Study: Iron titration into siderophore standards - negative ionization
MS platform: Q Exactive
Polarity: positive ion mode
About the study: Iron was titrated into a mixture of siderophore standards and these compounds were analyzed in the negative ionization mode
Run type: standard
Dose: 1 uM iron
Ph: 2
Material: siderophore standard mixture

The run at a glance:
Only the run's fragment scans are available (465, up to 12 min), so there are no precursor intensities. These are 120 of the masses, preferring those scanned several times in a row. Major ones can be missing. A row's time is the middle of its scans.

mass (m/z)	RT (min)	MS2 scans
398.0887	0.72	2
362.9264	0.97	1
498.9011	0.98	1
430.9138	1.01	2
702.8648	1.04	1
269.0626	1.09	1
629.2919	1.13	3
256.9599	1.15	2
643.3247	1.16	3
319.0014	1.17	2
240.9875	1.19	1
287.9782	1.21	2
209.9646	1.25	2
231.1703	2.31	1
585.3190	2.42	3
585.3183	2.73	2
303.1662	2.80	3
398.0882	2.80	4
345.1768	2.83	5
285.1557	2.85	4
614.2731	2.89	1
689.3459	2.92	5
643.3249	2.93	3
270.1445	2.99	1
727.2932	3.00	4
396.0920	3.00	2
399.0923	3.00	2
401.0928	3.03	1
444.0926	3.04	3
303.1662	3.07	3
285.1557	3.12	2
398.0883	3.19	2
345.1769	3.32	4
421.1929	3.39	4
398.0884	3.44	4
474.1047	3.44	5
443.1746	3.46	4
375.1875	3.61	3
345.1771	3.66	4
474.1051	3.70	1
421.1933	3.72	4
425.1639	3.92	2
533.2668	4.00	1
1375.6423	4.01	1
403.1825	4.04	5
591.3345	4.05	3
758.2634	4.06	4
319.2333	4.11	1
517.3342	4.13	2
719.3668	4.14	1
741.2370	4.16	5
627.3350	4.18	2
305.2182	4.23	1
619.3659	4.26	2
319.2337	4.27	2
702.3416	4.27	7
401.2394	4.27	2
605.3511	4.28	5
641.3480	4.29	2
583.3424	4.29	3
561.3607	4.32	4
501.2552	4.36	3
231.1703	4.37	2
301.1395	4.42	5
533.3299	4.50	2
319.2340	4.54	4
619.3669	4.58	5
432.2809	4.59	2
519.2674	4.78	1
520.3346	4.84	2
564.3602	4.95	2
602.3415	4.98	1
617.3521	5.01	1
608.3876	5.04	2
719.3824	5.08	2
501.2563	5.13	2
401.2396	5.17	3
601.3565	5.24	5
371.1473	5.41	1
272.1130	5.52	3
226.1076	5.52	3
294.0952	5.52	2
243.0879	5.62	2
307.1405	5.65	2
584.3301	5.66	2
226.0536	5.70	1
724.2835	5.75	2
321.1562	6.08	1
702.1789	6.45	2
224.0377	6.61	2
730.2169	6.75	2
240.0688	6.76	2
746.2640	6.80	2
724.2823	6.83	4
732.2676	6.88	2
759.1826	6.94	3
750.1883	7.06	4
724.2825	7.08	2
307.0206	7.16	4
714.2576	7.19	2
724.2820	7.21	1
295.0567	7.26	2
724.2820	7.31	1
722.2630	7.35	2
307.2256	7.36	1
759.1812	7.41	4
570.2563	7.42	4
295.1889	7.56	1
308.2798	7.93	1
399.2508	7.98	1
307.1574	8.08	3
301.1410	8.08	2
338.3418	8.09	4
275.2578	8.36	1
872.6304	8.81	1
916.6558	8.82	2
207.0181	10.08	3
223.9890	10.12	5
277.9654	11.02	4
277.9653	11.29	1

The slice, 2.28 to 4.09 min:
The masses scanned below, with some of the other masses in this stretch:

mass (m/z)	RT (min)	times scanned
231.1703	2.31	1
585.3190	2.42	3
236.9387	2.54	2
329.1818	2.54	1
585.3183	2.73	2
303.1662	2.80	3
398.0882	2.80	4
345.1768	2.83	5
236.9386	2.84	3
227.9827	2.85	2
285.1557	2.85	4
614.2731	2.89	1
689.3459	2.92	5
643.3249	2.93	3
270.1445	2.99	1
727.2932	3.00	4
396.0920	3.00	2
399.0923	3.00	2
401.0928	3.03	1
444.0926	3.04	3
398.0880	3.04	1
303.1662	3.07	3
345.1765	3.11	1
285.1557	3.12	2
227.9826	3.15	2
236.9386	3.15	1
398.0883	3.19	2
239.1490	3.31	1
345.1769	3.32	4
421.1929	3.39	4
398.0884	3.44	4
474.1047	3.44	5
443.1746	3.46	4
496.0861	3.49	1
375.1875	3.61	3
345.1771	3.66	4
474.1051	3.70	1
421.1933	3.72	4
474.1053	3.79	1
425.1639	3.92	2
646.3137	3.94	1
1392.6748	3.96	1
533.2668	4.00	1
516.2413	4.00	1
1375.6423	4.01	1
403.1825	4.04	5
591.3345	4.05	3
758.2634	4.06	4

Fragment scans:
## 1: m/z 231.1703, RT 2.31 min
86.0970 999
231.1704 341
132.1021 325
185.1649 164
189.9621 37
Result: Ion C11H23N2O3+, likely [M+H]+ of C11H22N2O3; structure open.
Fragment ions:
  231.1704 precursor
  185.1649 C10H21N2O+ (CH2O2 lost)
  132.1021 C6H14NO2+ (C5H9NO lost)
  86.0970 C5H12N+
Ranked candidates for C11H22N2O3 [M+H]+:
  Valylleucine, CC(C)CC(NC(=O)C(N)C(C)C)C(=O)O 25%
  ValylIsoleucine, CCC(C)C(NC(=O)C(N)C(C)C)C(=O)O 11%
  Leucylvaline, CC(C)CC(N)C(=O)NC(C(=O)O)C(C)C 4%
  other 60%

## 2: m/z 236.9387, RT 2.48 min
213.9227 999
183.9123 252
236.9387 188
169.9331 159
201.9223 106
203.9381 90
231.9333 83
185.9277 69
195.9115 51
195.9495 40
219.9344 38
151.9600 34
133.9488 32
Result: Reads as inorganic or metal-containing ion.

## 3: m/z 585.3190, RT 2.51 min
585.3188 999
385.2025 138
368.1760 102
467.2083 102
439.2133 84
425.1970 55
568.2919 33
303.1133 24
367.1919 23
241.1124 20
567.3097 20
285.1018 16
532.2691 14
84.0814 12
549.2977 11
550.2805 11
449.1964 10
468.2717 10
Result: Losses from the precursor: NH3 to 568.2919, H2O to 567.3097. Small ions: 84.0814 C5H10N+.

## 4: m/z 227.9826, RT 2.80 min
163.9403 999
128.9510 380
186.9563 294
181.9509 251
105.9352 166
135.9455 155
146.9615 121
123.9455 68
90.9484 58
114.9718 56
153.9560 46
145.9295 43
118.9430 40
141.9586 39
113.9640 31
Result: Reads as inorganic or metal-containing ion.

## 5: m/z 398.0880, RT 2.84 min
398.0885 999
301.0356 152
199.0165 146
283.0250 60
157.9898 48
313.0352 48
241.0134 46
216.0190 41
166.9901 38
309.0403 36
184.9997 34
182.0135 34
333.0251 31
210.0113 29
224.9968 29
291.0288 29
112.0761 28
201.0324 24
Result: Small ions: 112.0761 C6H10NO+.

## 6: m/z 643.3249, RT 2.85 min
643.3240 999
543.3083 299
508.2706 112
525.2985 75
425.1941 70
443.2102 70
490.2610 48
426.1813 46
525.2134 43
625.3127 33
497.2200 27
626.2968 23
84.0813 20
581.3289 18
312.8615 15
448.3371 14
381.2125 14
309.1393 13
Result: Formula candidates: C31H51N2O10S+, score 0.36. Losses from the precursor: H2O to 625.3127. Small ions: 84.0813 C5H10N+.

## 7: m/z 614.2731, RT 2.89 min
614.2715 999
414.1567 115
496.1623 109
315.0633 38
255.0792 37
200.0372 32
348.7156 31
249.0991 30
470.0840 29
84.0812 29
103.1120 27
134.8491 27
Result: Small ions: 103.1120 C6H15O+, 84.0812 C5H10N+. Often a marker: 84.0812 (lysine or pipecolate immonium); isomers are possible.

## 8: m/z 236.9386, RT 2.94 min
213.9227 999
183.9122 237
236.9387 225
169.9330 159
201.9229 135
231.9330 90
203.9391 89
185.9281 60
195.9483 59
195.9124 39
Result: Reads as inorganic or metal-containing ion.

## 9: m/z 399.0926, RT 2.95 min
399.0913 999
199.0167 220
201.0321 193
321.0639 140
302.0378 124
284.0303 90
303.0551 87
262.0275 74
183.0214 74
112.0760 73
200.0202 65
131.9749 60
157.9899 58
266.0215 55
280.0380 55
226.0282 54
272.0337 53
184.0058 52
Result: Small ions: 112.0760 C6H10NO+.

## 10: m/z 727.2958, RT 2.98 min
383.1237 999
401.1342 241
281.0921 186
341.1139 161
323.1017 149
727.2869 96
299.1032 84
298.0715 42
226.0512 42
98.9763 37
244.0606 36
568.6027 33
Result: Formula candidates: C32H48N4O13P+, score 0.08.

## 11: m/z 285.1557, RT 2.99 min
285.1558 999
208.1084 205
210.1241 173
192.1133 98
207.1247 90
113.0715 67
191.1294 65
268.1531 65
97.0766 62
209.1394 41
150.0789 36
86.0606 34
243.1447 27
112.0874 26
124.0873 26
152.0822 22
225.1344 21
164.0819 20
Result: Tentative composition C12H21N4O4+.
Fragment ions:
  285.1558 precursor
  268.1531 C12H20N4O3+•
  243.1447 C10H19N4O3+ (C2H2O lost)
  225.1344 C10H17N4O2+ (C2H4O2 lost)
  210.1241 C10H16N3O2+ (C2H5NO2 lost)
  209.1394 C10H17N4O+ (C2H4O3 lost)
  208.1084 C10H14N3O2+ (C2H7NO2 lost)
  207.1247 C10H15N4O+ (C2H6O3 lost)
  192.1133 C10H14N3O+ (C2H7NO3 lost)
  191.1294 C10H15N4+ (C2H6O4 lost)
  164.0819 C8H10N3O+
  152.0822 C7H10N3O+
  150.0789 C8H10N2O+•
  124.0873 C6H10N3+
  113.0715 C5H9N2O+
  112.0874 C5H10N3+
  97.0766 C5H9N2+
  86.0606 C4H8NO+

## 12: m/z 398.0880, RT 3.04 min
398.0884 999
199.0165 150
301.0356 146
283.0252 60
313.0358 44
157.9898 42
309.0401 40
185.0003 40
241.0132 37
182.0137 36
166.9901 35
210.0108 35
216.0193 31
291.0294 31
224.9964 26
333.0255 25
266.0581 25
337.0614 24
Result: Formula candidates: C12H22N3O8P2+, score 0.08.

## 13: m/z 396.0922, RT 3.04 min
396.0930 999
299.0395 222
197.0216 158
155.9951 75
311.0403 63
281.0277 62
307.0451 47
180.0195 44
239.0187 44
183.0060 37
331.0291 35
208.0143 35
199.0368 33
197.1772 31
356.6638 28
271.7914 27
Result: Unknown.

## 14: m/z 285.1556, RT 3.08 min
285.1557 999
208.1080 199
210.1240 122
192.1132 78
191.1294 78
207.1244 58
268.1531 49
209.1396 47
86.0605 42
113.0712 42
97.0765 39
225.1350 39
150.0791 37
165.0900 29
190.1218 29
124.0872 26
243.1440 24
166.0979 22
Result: Tentative composition C12H21N4O4+.
Fragment ions:
  285.1557 precursor
  268.1531 C12H20N4O3+•
  225.1350 C10H17N4O2+ (C2H4O2 lost)
  210.1240 C10H16N3O2+ (C2H5NO2 lost)
  209.1396 C10H17N4O+ (C2H4O3 lost)
  208.1080 C10H14N3O2+ (C2H7NO2 lost)
  207.1244 C10H15N4O+ (C2H6O3 lost)
  192.1132 C10H14N3O+ (C2H7NO3 lost)
  191.1294 C10H15N4+ (C2H6O4 lost)
  190.1218 C10H14N4+•
  166.0979 C8H12N3O+
  165.0900 C8H11N3O+•
  150.0791 C8H10N2O+•
  124.0872 C6H10N3+
  113.0712 C5H9N2O+
  97.0765 C5H9N2+
  86.0605 C4H8NO+

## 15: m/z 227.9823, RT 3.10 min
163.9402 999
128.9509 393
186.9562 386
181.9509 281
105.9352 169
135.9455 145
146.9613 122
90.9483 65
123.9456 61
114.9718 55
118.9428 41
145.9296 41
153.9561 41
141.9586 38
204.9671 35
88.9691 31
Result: Reads as inorganic or metal-containing ion.

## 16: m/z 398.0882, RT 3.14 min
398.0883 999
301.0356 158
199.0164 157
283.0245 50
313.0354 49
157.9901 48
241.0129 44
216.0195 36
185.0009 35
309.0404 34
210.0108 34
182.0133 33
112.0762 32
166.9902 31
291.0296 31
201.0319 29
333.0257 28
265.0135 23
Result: Small ions: 112.0762 C6H10NO+.

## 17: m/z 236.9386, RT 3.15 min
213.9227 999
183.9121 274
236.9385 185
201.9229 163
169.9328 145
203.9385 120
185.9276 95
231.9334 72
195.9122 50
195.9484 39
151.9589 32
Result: Reads as inorganic or metal-containing ion.

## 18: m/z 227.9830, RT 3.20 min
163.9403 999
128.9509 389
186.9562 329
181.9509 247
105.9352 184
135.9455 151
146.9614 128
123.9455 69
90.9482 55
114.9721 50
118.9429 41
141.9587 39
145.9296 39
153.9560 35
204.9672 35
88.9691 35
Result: Reads as inorganic or metal-containing ion.

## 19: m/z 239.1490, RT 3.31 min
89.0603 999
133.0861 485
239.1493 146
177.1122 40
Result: [M+H]+ of C10H22O6, probably pentaethylene glycol, OCCOCCOCCOCCOCCO.
Fragment ions:
  239.1493 precursor
  177.1122 C8H17O4+ from *CCOCCOCCOCCO
  133.0861 C6H13O3+ from *CCOCCOCCO
  89.0603 C4H9O2+ from *CCOCCO
Ranked candidates for C10H22O6 [M+H]+:
  pentaethylene glycol, OCCOCCOCCOCCOCCO 90%
  other 10%

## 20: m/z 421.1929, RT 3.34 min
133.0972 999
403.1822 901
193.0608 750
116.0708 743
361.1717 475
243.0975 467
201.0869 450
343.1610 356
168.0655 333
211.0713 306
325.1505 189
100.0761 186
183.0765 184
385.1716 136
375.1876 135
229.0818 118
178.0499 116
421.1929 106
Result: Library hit: Schizokinen; C16H28N4O9; [M+H]+; CC(=O)N(O)CCCNC(=O)CC(O)(CC(=O)NCCCN(O)C(C)=O)C(=O)O.
Fragment ions:
  421.1929 precursor
  403.1822 C16H27N4O8+ (H2O lost)
  361.1717 C14H25N4O7+ (C2H4O2 lost)
  343.1610 C14H23N4O6+ (C2H6O3 lost)
  243.0975 C10H15N2O5+
  229.0818 C9H13N2O5+
  211.0713 C9H11N2O4+
  201.0869 C8H13N2O4+
  193.0608 C9H9N2O3+
  183.0765 C8H11N2O3+
  178.0499 C9H8NO3+
  168.0655 C8H10NO3+
  133.0972 C5H13N2O2+ from *NCCCN(O)C(C)=O
  116.0708 C5H10NO2+ from *CCCN(O)C(C)=O
  100.0761 C5H10NO+

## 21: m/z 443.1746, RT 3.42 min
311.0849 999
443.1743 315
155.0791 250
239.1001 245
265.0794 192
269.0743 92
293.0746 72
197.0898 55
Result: Appears at about the same time as scan 20, and the two masses fit one molecule, C16H28N4O9, as [M+H]+ there and [M+Na]+ here. [M+Na]+ of C16H28N4O9, probably Schizokinen, CC(=O)N(O)CCCNC(=O)CC(O)(CC(=O)NCCCN(O)C(C)=O)C(=O)O.
Fragment ions:
  443.1743 precursor
  197.0898 C7H14N2NaO3+
  155.0791 C5H12N2NaO2+
Ranked candidates for C16H28N4O9 [M+Na]+:
  Schizokinen, CC(=O)N(O)CCCNC(=O)CC(O)(CC(=O)NCCCN(O)C(C)=O)C(=O)O 72%
  CC(CCN(O)C=O)NC(=O)CC(O)(CC(=O)NC(C)CCN(O)C=O)C(=O)O 6%
  other 22%

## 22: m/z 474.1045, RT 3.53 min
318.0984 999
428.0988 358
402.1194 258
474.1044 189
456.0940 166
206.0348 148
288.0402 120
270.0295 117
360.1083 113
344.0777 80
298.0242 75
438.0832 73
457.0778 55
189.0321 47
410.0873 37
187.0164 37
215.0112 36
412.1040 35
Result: Reads as metal adduct ion.

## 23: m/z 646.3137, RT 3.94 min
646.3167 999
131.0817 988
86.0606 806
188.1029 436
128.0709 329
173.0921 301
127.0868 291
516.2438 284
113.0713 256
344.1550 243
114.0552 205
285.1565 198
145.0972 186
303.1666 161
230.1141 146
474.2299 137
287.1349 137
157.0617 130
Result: Tentative composition C25H44N9O11+.
Fragment ions:
  646.3167 precursor
  474.2299 C18H32N7O8+
  188.1029 C7H14N3O3+
  173.0921 C7H13N2O3+
  157.0617 C6H9N2O3+
  145.0972 C6H13N2O2+
  131.0817 C5H11N2O2+
  128.0709 C6H10NO2+
  127.0868 C6H11N2O+
  114.0552 C5H8NO2+
  113.0713 C5H9N2O+
  86.0606 C4H8NO+

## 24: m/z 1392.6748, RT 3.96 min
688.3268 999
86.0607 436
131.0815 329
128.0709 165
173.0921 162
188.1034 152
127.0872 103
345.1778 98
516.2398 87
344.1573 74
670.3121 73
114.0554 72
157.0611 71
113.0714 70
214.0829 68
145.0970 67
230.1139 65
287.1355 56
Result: Small ions: 173.0921 C7H13N2O3+, 157.0611 C6H9N2O3+, 145.0970 C6H13N2O2+, 131.0815 C5H11N2O2+, 128.0709 C6H10NO2+, 127.0872 C6H11N2O+, 114.0554 C5H8NO2+, 113.0714 C5H9N2O+, 86.0607 C4H8NO+.

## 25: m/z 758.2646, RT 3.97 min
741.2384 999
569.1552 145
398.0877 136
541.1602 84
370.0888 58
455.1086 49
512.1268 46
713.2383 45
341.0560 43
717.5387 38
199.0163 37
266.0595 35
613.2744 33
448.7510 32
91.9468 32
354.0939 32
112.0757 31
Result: Losses from the precursor: NH3 to 741.2384.

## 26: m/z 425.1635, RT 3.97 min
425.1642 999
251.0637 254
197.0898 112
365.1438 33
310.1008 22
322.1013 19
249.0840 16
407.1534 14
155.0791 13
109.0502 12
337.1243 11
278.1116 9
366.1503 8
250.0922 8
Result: [M+Na]+ of C16H26N4O8, probably CC(=O)N(O)CCCNC(=O)CC1(O)CC(=O)N(CCCN(O)C(C)=O)C1=O.
Fragment ions:
  425.1642 precursor
  407.1534 C16H24N4NaO7+ (H2O lost)
  365.1438 C14H22N4NaO6+ (C2H4O2 lost)
  322.1013 C12H17N3NaO6+
  310.1008 C11H17N3NaO6+
  197.0898 C7H14N2NaO3+
  155.0791 C5H12N2NaO2+
Ranked candidates for C16H26N4O8 [M+Na]+:
  CC(=O)N(O)CCCNC(=O)CC1(O)CC(=O)N(CCCN(O)C(C)=O)C1=O 77%
  other 23%

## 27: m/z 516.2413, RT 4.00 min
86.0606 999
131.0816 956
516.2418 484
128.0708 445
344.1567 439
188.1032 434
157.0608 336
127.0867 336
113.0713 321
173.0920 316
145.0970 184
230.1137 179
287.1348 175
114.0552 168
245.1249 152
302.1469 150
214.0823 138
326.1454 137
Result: Tentative composition C20H34N7O9+.
Fragment ions:
  516.2418 precursor
  344.1567 C13H22N5O6+
  302.1469 C11H20N5O5+
  245.1249 C9H17N4O4+
  230.1137 C9H16N3O4+
  214.0823 C8H12N3O4+
  188.1032 C7H14N3O3+
  173.0920 C7H13N2O3+
  157.0608 C6H9N2O3+
  145.0970 C6H13N2O2+
  131.0816 C5H11N2O2+
  128.0708 C6H10NO2+
  127.0867 C6H11N2O+
  114.0552 C5H8NO2+
  113.0713 C5H9N2O+
  86.0606 C4H8NO+
Ranked candidates for C20H33N7O9 [M+H]+:
  CC(=O)N(O)CCCC1NC(=O)CNC(=O)CNC(=O)CNC(=O)C(CCCN(O)C(C)=O)NC1=O (in silico) 11%
  other 89%

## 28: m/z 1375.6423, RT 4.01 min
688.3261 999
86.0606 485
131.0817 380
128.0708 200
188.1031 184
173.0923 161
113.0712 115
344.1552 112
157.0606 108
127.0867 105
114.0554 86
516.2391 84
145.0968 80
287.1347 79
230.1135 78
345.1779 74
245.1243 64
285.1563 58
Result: Possibly a dimer of the ion at 688.3261. Small ions: 173.0923 C7H13N2O3+, 157.0606 C6H9N2O3+, 145.0968 C6H13N2O2+, 131.0817 C5H11N2O2+, 128.0708 C6H10NO2+, 127.0867 C6H11N2O+, 114.0554 C5H8NO2+, 113.0712 C5H9N2O+, 86.0606 C4H8NO+.

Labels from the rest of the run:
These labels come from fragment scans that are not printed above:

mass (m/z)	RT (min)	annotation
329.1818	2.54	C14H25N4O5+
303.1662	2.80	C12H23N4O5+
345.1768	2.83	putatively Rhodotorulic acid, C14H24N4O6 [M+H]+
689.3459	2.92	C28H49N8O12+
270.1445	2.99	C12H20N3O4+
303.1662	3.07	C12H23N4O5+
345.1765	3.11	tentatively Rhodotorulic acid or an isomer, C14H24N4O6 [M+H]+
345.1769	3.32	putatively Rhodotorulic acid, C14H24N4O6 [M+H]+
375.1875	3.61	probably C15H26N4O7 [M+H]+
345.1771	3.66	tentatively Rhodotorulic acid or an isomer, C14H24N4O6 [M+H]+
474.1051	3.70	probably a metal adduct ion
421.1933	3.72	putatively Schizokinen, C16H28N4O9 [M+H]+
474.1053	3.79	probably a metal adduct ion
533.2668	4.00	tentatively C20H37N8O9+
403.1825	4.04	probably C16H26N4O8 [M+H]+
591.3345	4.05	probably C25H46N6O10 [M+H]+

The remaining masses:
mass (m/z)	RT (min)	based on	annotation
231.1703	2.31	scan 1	probably C11H22N2O3 [M+H]+
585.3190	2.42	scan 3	unknown
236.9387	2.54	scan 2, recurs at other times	probably an inorganic or metal-containing ion (perhaps background, or a peak's tail)
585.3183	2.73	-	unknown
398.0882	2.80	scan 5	unknown
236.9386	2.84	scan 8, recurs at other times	probably an inorganic or metal-containing ion (perhaps background, or a peak's tail)
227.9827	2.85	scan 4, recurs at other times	probably an inorganic or metal-containing ion (perhaps background, or a peak's tail)
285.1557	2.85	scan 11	tentatively C12H21N4O4+
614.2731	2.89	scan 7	unknown
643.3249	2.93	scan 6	unknown
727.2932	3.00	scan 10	unknown
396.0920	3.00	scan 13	unknown
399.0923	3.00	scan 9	unknown
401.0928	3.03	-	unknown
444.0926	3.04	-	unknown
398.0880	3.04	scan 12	unknown
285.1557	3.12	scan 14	tentatively C12H21N4O4+
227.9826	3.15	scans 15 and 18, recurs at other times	probably an inorganic or metal-containing ion (perhaps background, or a peak's tail)
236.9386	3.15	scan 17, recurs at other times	probably an inorganic or metal-containing ion (perhaps background, or a peak's tail)
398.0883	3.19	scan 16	unknown
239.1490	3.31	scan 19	likely pentaethylene glycol, C10H22O6 [M+H]+, usually a lab contaminant
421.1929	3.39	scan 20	putatively Schizokinen, C16H28N4O9 [M+H]+
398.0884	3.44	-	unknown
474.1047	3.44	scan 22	probably a metal adduct ion
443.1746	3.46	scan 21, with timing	probably [M+Na]+ of the molecule that gives 421.1929 (putatively Schizokinen)
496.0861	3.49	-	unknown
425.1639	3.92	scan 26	likely CC(=O)N(O)CCCNC(=O)CC1(O)CC(=O)N(CCCN(O)C(C)=O)C1=O, C16H26N4O8 [M+Na]+
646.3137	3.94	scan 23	tentatively C25H44N9O11+
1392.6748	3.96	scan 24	unknown
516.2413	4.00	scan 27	tentatively C20H34N7O9+
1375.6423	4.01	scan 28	unknown
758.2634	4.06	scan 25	unknown

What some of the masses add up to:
- At 3.39 min, 2 masses probably come from one molecule, putatively Schizokinen (C16H28N4O9): 421.1929 [M+H]+ and 443.1746 [M+Na]+.